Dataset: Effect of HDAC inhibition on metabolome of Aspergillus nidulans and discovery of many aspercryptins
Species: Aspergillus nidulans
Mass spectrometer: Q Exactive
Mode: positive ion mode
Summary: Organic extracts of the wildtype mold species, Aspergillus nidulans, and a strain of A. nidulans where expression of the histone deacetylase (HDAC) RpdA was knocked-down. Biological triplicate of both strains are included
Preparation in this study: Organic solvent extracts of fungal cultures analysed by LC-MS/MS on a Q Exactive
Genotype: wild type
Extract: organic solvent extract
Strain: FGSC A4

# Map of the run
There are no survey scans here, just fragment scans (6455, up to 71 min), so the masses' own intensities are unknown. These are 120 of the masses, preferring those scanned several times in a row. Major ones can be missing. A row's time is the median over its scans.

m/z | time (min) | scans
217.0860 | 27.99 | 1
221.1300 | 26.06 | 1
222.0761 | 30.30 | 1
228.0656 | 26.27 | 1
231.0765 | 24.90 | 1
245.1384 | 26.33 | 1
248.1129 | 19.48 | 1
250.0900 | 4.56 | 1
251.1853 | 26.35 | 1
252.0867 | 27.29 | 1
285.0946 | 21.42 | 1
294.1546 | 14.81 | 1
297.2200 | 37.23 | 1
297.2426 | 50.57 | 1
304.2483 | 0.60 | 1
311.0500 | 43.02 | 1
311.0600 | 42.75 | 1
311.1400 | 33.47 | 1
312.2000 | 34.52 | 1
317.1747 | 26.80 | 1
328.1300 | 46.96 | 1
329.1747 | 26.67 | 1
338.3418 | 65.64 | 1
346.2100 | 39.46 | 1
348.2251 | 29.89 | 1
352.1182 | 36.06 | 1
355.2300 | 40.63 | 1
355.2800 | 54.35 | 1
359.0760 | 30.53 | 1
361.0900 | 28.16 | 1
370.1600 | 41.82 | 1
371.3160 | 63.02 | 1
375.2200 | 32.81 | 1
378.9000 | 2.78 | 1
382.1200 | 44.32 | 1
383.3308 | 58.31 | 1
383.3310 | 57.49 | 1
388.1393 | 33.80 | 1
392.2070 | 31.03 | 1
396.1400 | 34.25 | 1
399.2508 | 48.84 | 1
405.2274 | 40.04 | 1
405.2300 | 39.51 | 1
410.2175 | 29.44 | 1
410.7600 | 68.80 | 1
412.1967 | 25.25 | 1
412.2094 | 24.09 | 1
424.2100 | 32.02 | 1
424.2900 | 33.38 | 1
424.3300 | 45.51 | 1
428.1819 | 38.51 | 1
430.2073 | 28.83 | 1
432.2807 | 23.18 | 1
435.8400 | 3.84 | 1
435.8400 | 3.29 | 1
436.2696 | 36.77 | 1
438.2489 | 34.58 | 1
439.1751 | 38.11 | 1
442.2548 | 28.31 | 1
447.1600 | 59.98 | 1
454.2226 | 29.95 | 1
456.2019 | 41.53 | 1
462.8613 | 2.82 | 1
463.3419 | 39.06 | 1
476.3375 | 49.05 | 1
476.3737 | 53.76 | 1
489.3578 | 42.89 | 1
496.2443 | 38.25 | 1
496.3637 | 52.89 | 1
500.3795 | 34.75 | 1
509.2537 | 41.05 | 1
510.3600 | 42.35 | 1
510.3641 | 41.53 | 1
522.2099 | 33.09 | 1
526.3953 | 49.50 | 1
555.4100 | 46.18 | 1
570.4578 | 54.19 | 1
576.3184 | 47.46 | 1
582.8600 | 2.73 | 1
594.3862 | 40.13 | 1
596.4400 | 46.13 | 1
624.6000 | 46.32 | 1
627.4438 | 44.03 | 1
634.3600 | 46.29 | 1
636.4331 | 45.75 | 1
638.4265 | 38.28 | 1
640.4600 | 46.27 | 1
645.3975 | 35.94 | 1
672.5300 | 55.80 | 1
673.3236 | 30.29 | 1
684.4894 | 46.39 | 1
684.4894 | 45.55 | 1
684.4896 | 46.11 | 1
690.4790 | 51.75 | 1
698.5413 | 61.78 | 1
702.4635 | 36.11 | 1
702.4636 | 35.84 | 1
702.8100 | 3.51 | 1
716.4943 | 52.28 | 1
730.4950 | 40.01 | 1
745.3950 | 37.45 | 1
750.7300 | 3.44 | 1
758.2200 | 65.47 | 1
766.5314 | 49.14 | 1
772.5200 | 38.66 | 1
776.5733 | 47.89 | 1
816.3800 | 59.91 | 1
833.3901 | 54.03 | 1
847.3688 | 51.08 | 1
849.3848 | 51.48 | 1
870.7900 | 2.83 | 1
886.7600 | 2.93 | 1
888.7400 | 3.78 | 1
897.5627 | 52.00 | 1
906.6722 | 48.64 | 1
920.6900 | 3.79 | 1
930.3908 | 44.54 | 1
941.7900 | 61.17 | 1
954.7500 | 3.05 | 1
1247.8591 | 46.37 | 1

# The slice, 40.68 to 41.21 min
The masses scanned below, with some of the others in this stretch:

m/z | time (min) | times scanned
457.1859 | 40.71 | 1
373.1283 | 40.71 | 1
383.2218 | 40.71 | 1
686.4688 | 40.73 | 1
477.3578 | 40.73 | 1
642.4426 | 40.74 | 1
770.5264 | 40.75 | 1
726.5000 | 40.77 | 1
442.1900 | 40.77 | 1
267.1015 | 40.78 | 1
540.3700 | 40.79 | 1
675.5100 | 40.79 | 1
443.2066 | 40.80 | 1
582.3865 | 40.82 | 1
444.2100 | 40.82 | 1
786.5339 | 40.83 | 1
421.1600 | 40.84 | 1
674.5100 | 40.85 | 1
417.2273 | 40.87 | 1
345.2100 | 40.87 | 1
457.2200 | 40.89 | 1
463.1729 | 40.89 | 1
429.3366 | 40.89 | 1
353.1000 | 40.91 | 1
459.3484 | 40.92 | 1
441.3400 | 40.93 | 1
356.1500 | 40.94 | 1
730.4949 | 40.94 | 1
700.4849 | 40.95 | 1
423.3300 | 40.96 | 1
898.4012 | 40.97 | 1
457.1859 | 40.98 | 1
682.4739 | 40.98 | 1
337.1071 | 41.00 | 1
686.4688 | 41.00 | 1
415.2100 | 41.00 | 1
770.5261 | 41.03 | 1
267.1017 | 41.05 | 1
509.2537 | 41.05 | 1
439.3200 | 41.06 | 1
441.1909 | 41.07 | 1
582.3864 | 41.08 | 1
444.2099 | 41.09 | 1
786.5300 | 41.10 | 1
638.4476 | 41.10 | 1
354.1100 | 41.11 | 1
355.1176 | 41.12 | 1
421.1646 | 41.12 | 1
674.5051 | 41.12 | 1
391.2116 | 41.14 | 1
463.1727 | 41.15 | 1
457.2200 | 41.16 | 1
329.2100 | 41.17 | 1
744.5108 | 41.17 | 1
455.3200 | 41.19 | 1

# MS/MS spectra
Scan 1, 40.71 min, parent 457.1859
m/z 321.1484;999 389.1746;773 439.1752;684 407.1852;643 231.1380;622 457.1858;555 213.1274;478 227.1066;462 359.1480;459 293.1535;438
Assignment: Ion formula C25H29O8+; adduct and structure open.
Assigned peaks: m/z 213.1274 C15H17O+ | m/z 227.1066 C15H15O2+ | m/z 231.1380 C15H19O2+ | m/z 293.1535 C20H21O2+ | m/z 321.1484 C21H21O3+ | m/z 439.1752 C25H27O7+ | m/z 457.1858 C25H29O8+ precursor

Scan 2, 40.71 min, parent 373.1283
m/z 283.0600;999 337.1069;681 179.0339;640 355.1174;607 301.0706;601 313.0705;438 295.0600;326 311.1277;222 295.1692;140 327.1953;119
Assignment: C20H21O7+; most likely C20H20O7 as [M+H]+. No structure assigned.
Assigned peaks: m/z 179.0339 C9H7O4+ | m/z 283.0600 C16H11O5+ | m/z 295.0600 C17H11O5+ | m/z 301.0706 C16H13O6+ | m/z 311.1277 C19H19O4+ | m/z 313.0705 C17H13O6+ | m/z 337.1069 C20H17O5+ | m/z 355.1174 C20H19O6+

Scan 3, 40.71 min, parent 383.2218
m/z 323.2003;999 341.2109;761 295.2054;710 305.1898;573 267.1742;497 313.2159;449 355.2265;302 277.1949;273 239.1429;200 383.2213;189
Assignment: Ion formula C24H31O4+; adduct and structure open.
Assigned peaks: m/z 239.1429 C17H19O+ | m/z 267.1742 C19H23O+ | m/z 277.1949 C21H25+ | m/z 295.2054 C21H27O+ | m/z 305.1898 C22H25O+ | m/z 313.2159 C21H29O2+ | m/z 323.2003 C22H27O2+ | m/z 341.2109 C22H29O3+ | m/z 355.2265 C23H31O3+ | m/z 383.2213 C24H31O4+ precursor

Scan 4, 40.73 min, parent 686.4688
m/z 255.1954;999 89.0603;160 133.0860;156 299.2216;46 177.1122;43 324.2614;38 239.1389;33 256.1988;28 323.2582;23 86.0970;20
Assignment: C33H68NO13+; most likely C33H64O13 as [M+NH4]+. No structure assigned.
Assigned peaks: m/z 89.0603 C4H9O2+ | m/z 133.0860 C6H13O3+ | m/z 177.1122 C8H17O4+ | m/z 255.1954 C15H27O3+ | m/z 299.2216 C17H31O4+
Candidates for C33H64O13 [M+NH4]+, with the chance of each: CC(=O)CCCCCCCCCCC(=O)OCCOCCOCCOCCOCCOCCOCCOCCOCCOCCO (in silico), p=0.13 | something else, p=0.87

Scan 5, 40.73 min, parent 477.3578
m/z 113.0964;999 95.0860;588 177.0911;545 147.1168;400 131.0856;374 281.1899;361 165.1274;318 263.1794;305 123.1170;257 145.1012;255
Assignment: Best ion formula, uncertain: C29H49O5+.
Assigned peaks: m/z 95.0860 C7H11+ | m/z 113.0964 C7H13O+ | m/z 123.1170 C9H15+ | m/z 131.0856 C10H11+ | m/z 145.1012 C11H13+ | m/z 147.1168 C11H15+ | m/z 165.1274 C11H17O+ | m/z 177.0911 C11H13O2+

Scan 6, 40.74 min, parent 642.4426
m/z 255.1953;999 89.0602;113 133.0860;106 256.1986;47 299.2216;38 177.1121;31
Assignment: C31H64NO12+; most likely C31H60O12 as [M+NH4]+. No structure assigned.
Assigned peaks: m/z 89.0602 C4H9O2+ | m/z 133.0860 C6H13O3+ | m/z 255.1953 C15H27O3+

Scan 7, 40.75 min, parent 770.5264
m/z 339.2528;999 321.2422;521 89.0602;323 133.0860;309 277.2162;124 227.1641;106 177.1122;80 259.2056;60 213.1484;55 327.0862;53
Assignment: C38H76NO14+; most likely C38H72O14 as [M+NH4]+. No structure assigned.
Assigned peaks: m/z 89.0602 C4H9O2+ | m/z 133.0860 C6H13O3+ | m/z 177.1122 C8H17O4+ | m/z 213.1484 C12H21O3+ | m/z 227.1641 C13H23O3+ | m/z 259.2056 C18H27O+ | m/z 277.2162 C18H29O2+ | m/z 321.2422 C20H33O3+ | m/z 327.0862 C18H15O6+ | m/z 339.2528 C20H35O4+

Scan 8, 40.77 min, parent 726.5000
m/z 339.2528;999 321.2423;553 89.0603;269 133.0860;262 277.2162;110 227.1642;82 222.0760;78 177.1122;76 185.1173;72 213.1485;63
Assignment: C36H72NO13+; most likely C36H68O13 as [M+NH4]+. No structure assigned.
Assigned peaks: m/z 89.0603 C4H9O2+ | m/z 133.0860 C6H13O3+ | m/z 177.1122 C8H17O4+ | m/z 185.1173 C10H17O3+ | m/z 213.1485 C12H21O3+ | m/z 222.0760 C11H12NO4+ | m/z 227.1642 C13H23O3+ | m/z 277.2162 C18H29O2+ | m/z 321.2423 C20H33O3+ | m/z 339.2528 C20H35O4+

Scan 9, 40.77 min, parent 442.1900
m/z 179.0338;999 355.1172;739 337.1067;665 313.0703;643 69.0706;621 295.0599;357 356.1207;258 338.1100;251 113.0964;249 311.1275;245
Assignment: Small ions: 113.0964 C7H13O+, 69.0706 C5H9+.

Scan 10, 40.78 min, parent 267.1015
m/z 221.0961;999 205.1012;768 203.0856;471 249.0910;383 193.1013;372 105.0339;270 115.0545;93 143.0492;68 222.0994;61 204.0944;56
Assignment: Ion formula C17H15O3+; adduct and structure open. Class: Dihydrofurans.
Assigned peaks: m/z 105.0339 C7H5O+ | m/z 115.0545 C9H7+ | m/z 143.0492 C10H7O+ | m/z 193.1013 C15H13+ | m/z 203.0856 C16H11+ | m/z 205.1012 C16H13+ | m/z 221.0961 C16H13O+ | m/z 249.0910 C17H13O2+

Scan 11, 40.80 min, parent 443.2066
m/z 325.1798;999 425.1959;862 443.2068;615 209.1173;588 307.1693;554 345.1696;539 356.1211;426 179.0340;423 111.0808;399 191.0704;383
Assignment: Ion formula C25H31O7+; adduct and structure open.
Assigned peaks: m/z 111.0808 C7H11O+ | m/z 179.0340 C9H7O4+ | m/z 191.0704 C11H11O3+ | m/z 209.1173 C12H17O3+ | m/z 307.1693 C21H23O2+ | m/z 325.1798 C21H25O3+ | m/z 345.1696 C20H25O5+ | m/z 425.1959 C25H29O6+ | m/z 443.2068 C25H31O7+ precursor

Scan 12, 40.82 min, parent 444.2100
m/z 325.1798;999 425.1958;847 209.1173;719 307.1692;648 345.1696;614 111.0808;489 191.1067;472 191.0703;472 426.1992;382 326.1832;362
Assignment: Ion formula C25H31O7+; adduct and structure open. The selected precursor is its M+1 isotope peak.

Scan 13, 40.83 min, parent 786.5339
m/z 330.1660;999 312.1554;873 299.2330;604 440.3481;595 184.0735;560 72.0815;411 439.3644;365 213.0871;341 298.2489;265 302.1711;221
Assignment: Small ions: 72.0815 C4H10N+.

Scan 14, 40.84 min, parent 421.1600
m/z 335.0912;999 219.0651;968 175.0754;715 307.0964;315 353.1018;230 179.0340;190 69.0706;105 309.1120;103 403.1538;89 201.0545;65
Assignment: Small ions: 69.0706 C5H9+.

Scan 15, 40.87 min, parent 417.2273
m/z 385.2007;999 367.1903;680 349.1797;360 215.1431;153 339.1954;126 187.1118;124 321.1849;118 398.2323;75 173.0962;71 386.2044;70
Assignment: Ion formula C24H33O6+; adduct and structure open.
Assigned peaks: m/z 173.0962 C12H13O+ | m/z 187.1118 C13H15O+ | m/z 215.1431 C15H19O+ | m/z 321.1849 C22H25O2+ | m/z 339.1954 C22H27O3+ | m/z 349.1797 C23H25O3+ | m/z 367.1903 C23H27O4+ | m/z 385.2007 C23H29O5+

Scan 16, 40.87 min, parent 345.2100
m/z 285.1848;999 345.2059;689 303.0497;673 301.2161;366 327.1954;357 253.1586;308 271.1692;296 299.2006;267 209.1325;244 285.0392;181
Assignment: Unknown.

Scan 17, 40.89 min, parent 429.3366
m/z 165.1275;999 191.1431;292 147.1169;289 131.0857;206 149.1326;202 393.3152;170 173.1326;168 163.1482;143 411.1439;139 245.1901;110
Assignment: Ion formula C28H45O3+; adduct and structure open.
Assigned peaks: m/z 131.0857 C10H11+ | m/z 147.1169 C11H15+ | m/z 149.1326 C11H17+ | m/z 163.1482 C12H19+ | m/z 165.1275 C11H17O+ | m/z 173.1326 C13H17+ | m/z 191.1431 C13H19O+ | m/z 245.1901 C17H25O+ | m/z 393.3152 C28H41O+

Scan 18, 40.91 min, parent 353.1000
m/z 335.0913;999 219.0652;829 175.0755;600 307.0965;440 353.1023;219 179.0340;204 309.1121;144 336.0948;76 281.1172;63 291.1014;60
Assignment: Candidate ion formulas, none certain: C18H18NaO6+ 0.50. The first would be C18H18O6 as [M+Na]+. If C18H18NaO6+: assigned ions: 335.0913 C18H16NaO5+, 309.1121 C17H18NaO4+, 307.0965 C17H16NaO4+, 291.1014 C17H16NaO3+, 219.0652 C12H11O4+, 179.0340 C9H7O4+, 175.0755 C11H11O2+. Neutral losses: H2O to 335.0913, CO2 to 309.1121, CH2O2 to 307.0965.

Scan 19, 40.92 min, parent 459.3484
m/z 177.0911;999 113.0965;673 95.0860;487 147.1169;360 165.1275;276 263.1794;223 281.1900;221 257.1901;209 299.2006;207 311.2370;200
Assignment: Level 4: C29H47O4+.
Assigned peaks: m/z 95.0860 C7H11+ | m/z 113.0965 C7H13O+ | m/z 147.1169 C11H15+ | m/z 165.1275 C11H17O+ | m/z 177.0911 C11H13O2+ | m/z 257.1901 C18H25O+ | m/z 299.2006 C20H27O2+ | m/z 311.2370 C22H31O+

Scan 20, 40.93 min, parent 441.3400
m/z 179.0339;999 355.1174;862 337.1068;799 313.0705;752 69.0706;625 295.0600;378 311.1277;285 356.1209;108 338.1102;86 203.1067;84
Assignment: Small ions: 69.0706 C5H9+.

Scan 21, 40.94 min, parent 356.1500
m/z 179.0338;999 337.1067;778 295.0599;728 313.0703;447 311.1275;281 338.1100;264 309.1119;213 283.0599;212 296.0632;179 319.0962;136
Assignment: Best ion formula, uncertain: C20H22NO5+. Much of the strong signal is not assigned to this ion.

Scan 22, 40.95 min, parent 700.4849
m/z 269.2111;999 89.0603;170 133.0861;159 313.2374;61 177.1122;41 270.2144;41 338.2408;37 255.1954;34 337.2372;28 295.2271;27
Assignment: Best ion formula, uncertain: C34H70NO13+.
Assigned peaks: m/z 89.0603 C4H9O2+ | m/z 133.0861 C6H13O3+ | m/z 177.1122 C8H17O4+ | m/z 269.2111 C16H29O3+ | m/z 313.2374 C18H33O4+

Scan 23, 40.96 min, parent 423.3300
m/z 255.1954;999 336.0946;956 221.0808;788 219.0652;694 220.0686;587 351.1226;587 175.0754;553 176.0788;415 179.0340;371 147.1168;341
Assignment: Small ions: 147.1168 C11H15+.

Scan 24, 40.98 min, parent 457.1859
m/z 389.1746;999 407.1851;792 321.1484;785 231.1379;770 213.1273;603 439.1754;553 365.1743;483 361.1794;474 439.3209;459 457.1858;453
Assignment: Ion formula C25H29O8+; adduct and structure open.
Assigned peaks: m/z 213.1273 C15H17O+ | m/z 231.1379 C15H19O2+ | m/z 321.1484 C21H21O3+ | m/z 361.1794 C24H25O3+ | m/z 365.1743 C23H25O4+ | m/z 439.1754 C25H27O7+ | m/z 457.1858 C25H29O8+ precursor

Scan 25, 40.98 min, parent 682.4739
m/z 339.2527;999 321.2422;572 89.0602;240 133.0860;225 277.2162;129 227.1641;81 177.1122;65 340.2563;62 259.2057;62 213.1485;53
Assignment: C34H68NO12+; most likely C34H64O12 as [M+NH4]+. No structure assigned.
Assigned peaks: m/z 89.0602 C4H9O2+ | m/z 133.0860 C6H13O3+ | m/z 177.1122 C8H17O4+ | m/z 213.1485 C12H21O3+ | m/z 227.1641 C13H23O3+ | m/z 259.2057 C18H27O+ | m/z 277.2162 C18H29O2+ | m/z 321.2422 C20H33O3+ | m/z 339.2527 C20H35O4+

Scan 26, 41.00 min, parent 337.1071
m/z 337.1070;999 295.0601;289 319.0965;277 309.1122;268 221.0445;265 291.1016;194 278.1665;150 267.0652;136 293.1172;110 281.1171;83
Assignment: Ion formula C20H17O5+; adduct and structure open.
Assigned peaks: m/z 221.0445 C11H9O5+ | m/z 267.0652 C16H11O4+ | m/z 281.1171 C18H17O3+ | m/z 291.1016 C19H15O3+ | m/z 293.1172 C19H17O3+ | m/z 295.0601 C17H11O5+ | m/z 309.1122 C19H17O4+ | m/z 319.0965 C20H15O4+ | m/z 337.1070 C20H17O5+ precursor

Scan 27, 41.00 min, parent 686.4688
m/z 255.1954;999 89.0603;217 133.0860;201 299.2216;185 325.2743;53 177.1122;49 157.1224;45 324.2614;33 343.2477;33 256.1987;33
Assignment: C33H68NO13+; most likely C33H64O13 as [M+NH4]+. No structure assigned.
Assigned peaks: m/z 89.0603 C4H9O2+ | m/z 133.0860 C6H13O3+ | m/z 157.1224 C9H17O2+ | m/z 177.1122 C8H17O4+ | m/z 255.1954 C15H27O3+ | m/z 299.2216 C17H31O4+ | m/z 325.2743 C20H37O3+
Candidates for C33H64O13 [M+NH4]+, with the chance of each: CC(=O)CCCCCCCCCCC(=O)OCCOCCOCCOCCOCCOCCOCCOCCOCCOCCO (in silico), p=0.13 | something else, p=0.87

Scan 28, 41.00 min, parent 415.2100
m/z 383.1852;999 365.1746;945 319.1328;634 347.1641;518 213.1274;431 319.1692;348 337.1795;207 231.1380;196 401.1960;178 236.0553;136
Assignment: C24H31O6+; most likely C24H30O6 as [M+H]+. No structure assigned.
Assigned peaks: m/z 213.1274 C15H17O+ | m/z 231.1380 C15H19O2+ | m/z 319.1328 C21H19O3+ | m/z 319.1692 C22H23O2+ | m/z 337.1795 C22H25O3+ | m/z 347.1641 C23H23O3+ | m/z 365.1746 C23H25O4+ | m/z 383.1852 C23H27O5+ | m/z 401.1960 C23H29O6+

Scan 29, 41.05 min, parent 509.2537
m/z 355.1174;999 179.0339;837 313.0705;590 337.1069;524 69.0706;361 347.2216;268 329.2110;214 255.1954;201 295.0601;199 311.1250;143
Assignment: Best ion formula, uncertain: C30H37O7+.
Assigned peaks: m/z 69.0706 C5H9+ | m/z 179.0339 C9H7O4+ | m/z 255.1954 C15H27O3+ | m/z 295.0601 C17H11O5+ | m/z 313.0705 C17H13O6+ | m/z 329.2110 C21H29O3+ | m/z 337.1069 C20H17O5+ | m/z 347.2216 C21H31O4+ | m/z 355.1174 C20H19O6+

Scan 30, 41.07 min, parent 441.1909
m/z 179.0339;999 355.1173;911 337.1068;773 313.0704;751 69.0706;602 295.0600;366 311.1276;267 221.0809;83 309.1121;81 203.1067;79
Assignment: C25H29O7+; most likely C25H28O7 as [M+H]+. No structure assigned.
Assigned peaks: m/z 69.0706 C5H9+ | m/z 179.0339 C9H7O4+ | m/z 203.1067 C13H15O2+ | m/z 221.0809 C12H13O4+ | m/z 295.0600 C17H11O5+ | m/z 309.1121 C19H17O4+ | m/z 311.1276 C19H19O4+ | m/z 313.0704 C17H13O6+ | m/z 337.1068 C20H17O5+ | m/z 355.1173 C20H19O6+

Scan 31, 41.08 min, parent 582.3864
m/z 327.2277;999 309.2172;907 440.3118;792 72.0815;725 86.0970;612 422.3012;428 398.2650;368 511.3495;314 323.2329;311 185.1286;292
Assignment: C29H52N5O7+; most likely C29H51N5O7 as [M+H]+. No structure assigned.
Assigned peaks: m/z 72.0815 C4H10N+ | m/z 86.0970 C5H12N+ | m/z 185.1286 C9H17N2O2+ | m/z 309.2172 C17H29N2O3+ | m/z 323.2329 C18H31N2O3+ | m/z 398.2650 C20H36N3O5+ | m/z 422.3012 C23H40N3O4+ | m/z 440.3118 C23H42N3O5+ | m/z 511.3495 C26H47N4O6+

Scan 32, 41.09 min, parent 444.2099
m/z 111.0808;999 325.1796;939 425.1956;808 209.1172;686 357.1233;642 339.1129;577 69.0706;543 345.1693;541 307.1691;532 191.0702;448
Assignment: Small ions: 111.0808 C7H11O+, 69.0706 C5H9+.

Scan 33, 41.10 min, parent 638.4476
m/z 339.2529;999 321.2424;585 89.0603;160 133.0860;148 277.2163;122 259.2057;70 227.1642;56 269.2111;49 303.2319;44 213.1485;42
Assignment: C32H64NO11+; most likely C32H60O11 as [M+NH4]+. No structure assigned.
Assigned peaks: m/z 89.0603 C4H9O2+ | m/z 133.0860 C6H13O3+ | m/z 213.1485 C12H21O3+ | m/z 227.1642 C13H23O3+ | m/z 259.2057 C18H27O+ | m/z 269.2111 C16H29O3+ | m/z 277.2163 C18H29O2+ | m/z 303.2319 C20H31O2+ | m/z 321.2424 C20H33O3+ | m/z 339.2529 C20H35O4+

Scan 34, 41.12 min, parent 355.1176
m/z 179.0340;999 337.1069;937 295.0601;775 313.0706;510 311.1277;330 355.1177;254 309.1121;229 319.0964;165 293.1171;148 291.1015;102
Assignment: Ion formula C20H19O6+; adduct and structure open.
Assigned peaks: m/z 179.0340 C9H7O4+ | m/z 291.1015 C19H15O3+ | m/z 293.1171 C19H17O3+ | m/z 295.0601 C17H11O5+ | m/z 309.1121 C19H17O4+ | m/z 311.1277 C19H19O4+ | m/z 313.0706 C17H13O6+ | m/z 319.0964 C20H15O4+ | m/z 337.1069 C20H17O5+ | m/z 355.1177 C20H19O6+ precursor

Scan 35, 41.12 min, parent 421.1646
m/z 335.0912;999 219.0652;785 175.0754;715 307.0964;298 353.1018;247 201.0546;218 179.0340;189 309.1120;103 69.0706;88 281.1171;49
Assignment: Ion formula C25H25O6+; adduct and structure open.
Assigned peaks: m/z 69.0706 C5H9+ | m/z 175.0754 C11H11O2+ | m/z 179.0340 C9H7O4+ | m/z 201.0546 C12H9O3+ | m/z 219.0652 C12H11O4+ | m/z 281.1171 C18H17O3+ | m/z 307.0964 C19H15O4+ | m/z 309.1120 C19H17O4+ | m/z 335.0912 C20H15O5+ | m/z 353.1018 C20H17O6+

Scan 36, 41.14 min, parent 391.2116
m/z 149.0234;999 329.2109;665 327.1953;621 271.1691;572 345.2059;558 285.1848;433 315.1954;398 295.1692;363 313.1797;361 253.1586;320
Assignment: Ion formula C22H31O6+; adduct and structure open.
Assigned peaks: m/z 149.0234 C8H5O3+ | m/z 253.1586 C18H21O+ | m/z 271.1691 C18H23O2+ | m/z 285.1848 C19H25O2+ | m/z 295.1692 C20H23O2+ | m/z 313.1797 C20H25O3+ | m/z 315.1954 C20H27O3+ | m/z 327.1953 C21H27O3+ | m/z 329.2109 C21H29O3+ | m/z 345.2059 C21H29O4+

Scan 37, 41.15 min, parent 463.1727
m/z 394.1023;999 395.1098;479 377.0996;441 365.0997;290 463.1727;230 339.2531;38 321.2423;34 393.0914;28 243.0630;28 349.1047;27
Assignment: C25H28NaO7+; most likely C25H28O7 as [M+Na]+. No structure assigned.
Assigned peaks: m/z 365.0997 C19H18NaO6+ | m/z 377.0996 C20H18NaO6+ | m/z 394.1023 C20H19NaO7+• | m/z 395.1098 C20H20NaO7+ | m/z 463.1727 C25H28NaO7+ precursor

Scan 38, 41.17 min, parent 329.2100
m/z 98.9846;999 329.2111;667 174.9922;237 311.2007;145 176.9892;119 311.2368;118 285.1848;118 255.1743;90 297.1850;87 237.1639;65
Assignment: Best ion formula, uncertain: C21H29O3+.

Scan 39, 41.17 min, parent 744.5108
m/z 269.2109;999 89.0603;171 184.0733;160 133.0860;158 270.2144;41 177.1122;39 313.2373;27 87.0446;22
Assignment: Best ion formula, uncertain: C36H74NO14+.
Assigned peaks: m/z 89.0603 C4H9O2+ | m/z 133.0860 C6H13O3+ | m/z 269.2109 C16H29O3+

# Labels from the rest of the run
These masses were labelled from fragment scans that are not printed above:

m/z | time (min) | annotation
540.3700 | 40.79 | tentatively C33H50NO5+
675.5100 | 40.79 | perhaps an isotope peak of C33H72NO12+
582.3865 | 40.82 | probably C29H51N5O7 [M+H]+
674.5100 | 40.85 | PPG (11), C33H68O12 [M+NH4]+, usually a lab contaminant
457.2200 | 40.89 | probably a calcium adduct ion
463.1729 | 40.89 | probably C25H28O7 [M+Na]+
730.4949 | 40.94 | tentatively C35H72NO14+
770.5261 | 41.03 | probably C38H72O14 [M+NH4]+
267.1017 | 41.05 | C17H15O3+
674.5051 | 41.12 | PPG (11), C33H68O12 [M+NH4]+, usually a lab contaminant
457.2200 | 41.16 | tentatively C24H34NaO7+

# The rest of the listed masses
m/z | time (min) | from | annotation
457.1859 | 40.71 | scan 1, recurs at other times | C25H29O8+ (perhaps background, or a peak's tail)
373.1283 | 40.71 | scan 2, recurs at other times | probably C20H20O7 [M+H]+ (perhaps background, or a peak's tail)
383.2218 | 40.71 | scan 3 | C24H31O4+
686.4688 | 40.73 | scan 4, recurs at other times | probably C33H64O13 [M+NH4]+ (perhaps background, or a peak's tail)
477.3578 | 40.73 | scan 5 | tentatively C29H49O5+
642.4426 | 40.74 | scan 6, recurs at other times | probably C31H60O12 [M+NH4]+ (perhaps background, or a peak's tail)
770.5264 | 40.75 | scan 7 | probably C38H72O14 [M+NH4]+
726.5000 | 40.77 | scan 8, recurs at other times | probably C36H68O13 [M+NH4]+ (perhaps background, or a peak's tail)
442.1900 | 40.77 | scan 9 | unknown
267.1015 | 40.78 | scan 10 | C17H15O3+
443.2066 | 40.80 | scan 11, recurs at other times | C25H31O7+ (perhaps background, or a peak's tail)
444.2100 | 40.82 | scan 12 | perhaps an isotope peak of C25H31O7+
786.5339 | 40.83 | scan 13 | unknown
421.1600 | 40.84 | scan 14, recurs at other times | unknown (perhaps background, or a peak's tail)
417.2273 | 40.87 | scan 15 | C24H33O6+
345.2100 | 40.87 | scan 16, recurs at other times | unknown (perhaps background, or a peak's tail)
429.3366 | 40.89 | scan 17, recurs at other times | C28H45O3+ (perhaps background, or a peak's tail)
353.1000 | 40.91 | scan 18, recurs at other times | unknown (perhaps background, or a peak's tail)
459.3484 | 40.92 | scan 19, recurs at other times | C29H47O4+ (perhaps background, or a peak's tail)
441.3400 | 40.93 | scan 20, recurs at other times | unknown (perhaps background, or a peak's tail)
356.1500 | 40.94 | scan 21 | tentatively C20H22NO5+ (the spectrum may be mixed)
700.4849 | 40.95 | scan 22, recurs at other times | tentatively C34H70NO13+ (perhaps background, or a peak's tail)
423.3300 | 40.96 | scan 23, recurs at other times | unknown (perhaps background, or a peak's tail)
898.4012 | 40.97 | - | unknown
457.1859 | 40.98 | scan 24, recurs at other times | C25H29O8+ (perhaps background, or a peak's tail)
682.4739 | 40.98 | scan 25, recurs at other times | probably C34H64O12 [M+NH4]+ (perhaps background, or a peak's tail)
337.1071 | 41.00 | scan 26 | C20H17O5+
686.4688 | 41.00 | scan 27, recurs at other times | probably C33H64O13 [M+NH4]+ (perhaps background, or a peak's tail)
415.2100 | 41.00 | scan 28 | probably C24H30O6 [M+H]+
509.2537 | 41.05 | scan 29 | tentatively C30H37O7+
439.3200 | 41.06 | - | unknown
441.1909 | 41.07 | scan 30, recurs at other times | probably C25H28O7 [M+H]+ (perhaps background, or a peak's tail)
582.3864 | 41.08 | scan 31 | probably C29H51N5O7 [M+H]+
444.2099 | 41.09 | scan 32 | unknown
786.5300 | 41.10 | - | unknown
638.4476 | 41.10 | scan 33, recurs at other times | probably C32H60O11 [M+NH4]+ (perhaps background, or a peak's tail)
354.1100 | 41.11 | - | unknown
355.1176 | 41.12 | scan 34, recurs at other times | C20H19O6+ (perhaps background, or a peak's tail)
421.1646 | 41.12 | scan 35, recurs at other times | C25H25O6+ (perhaps background, or a peak's tail)
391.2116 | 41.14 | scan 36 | C22H31O6+
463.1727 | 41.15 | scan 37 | probably C25H28O7 [M+Na]+
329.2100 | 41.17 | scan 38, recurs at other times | tentatively C21H29O3+ (perhaps background, or a peak's tail)
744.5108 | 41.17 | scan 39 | tentatively C36H74NO14+
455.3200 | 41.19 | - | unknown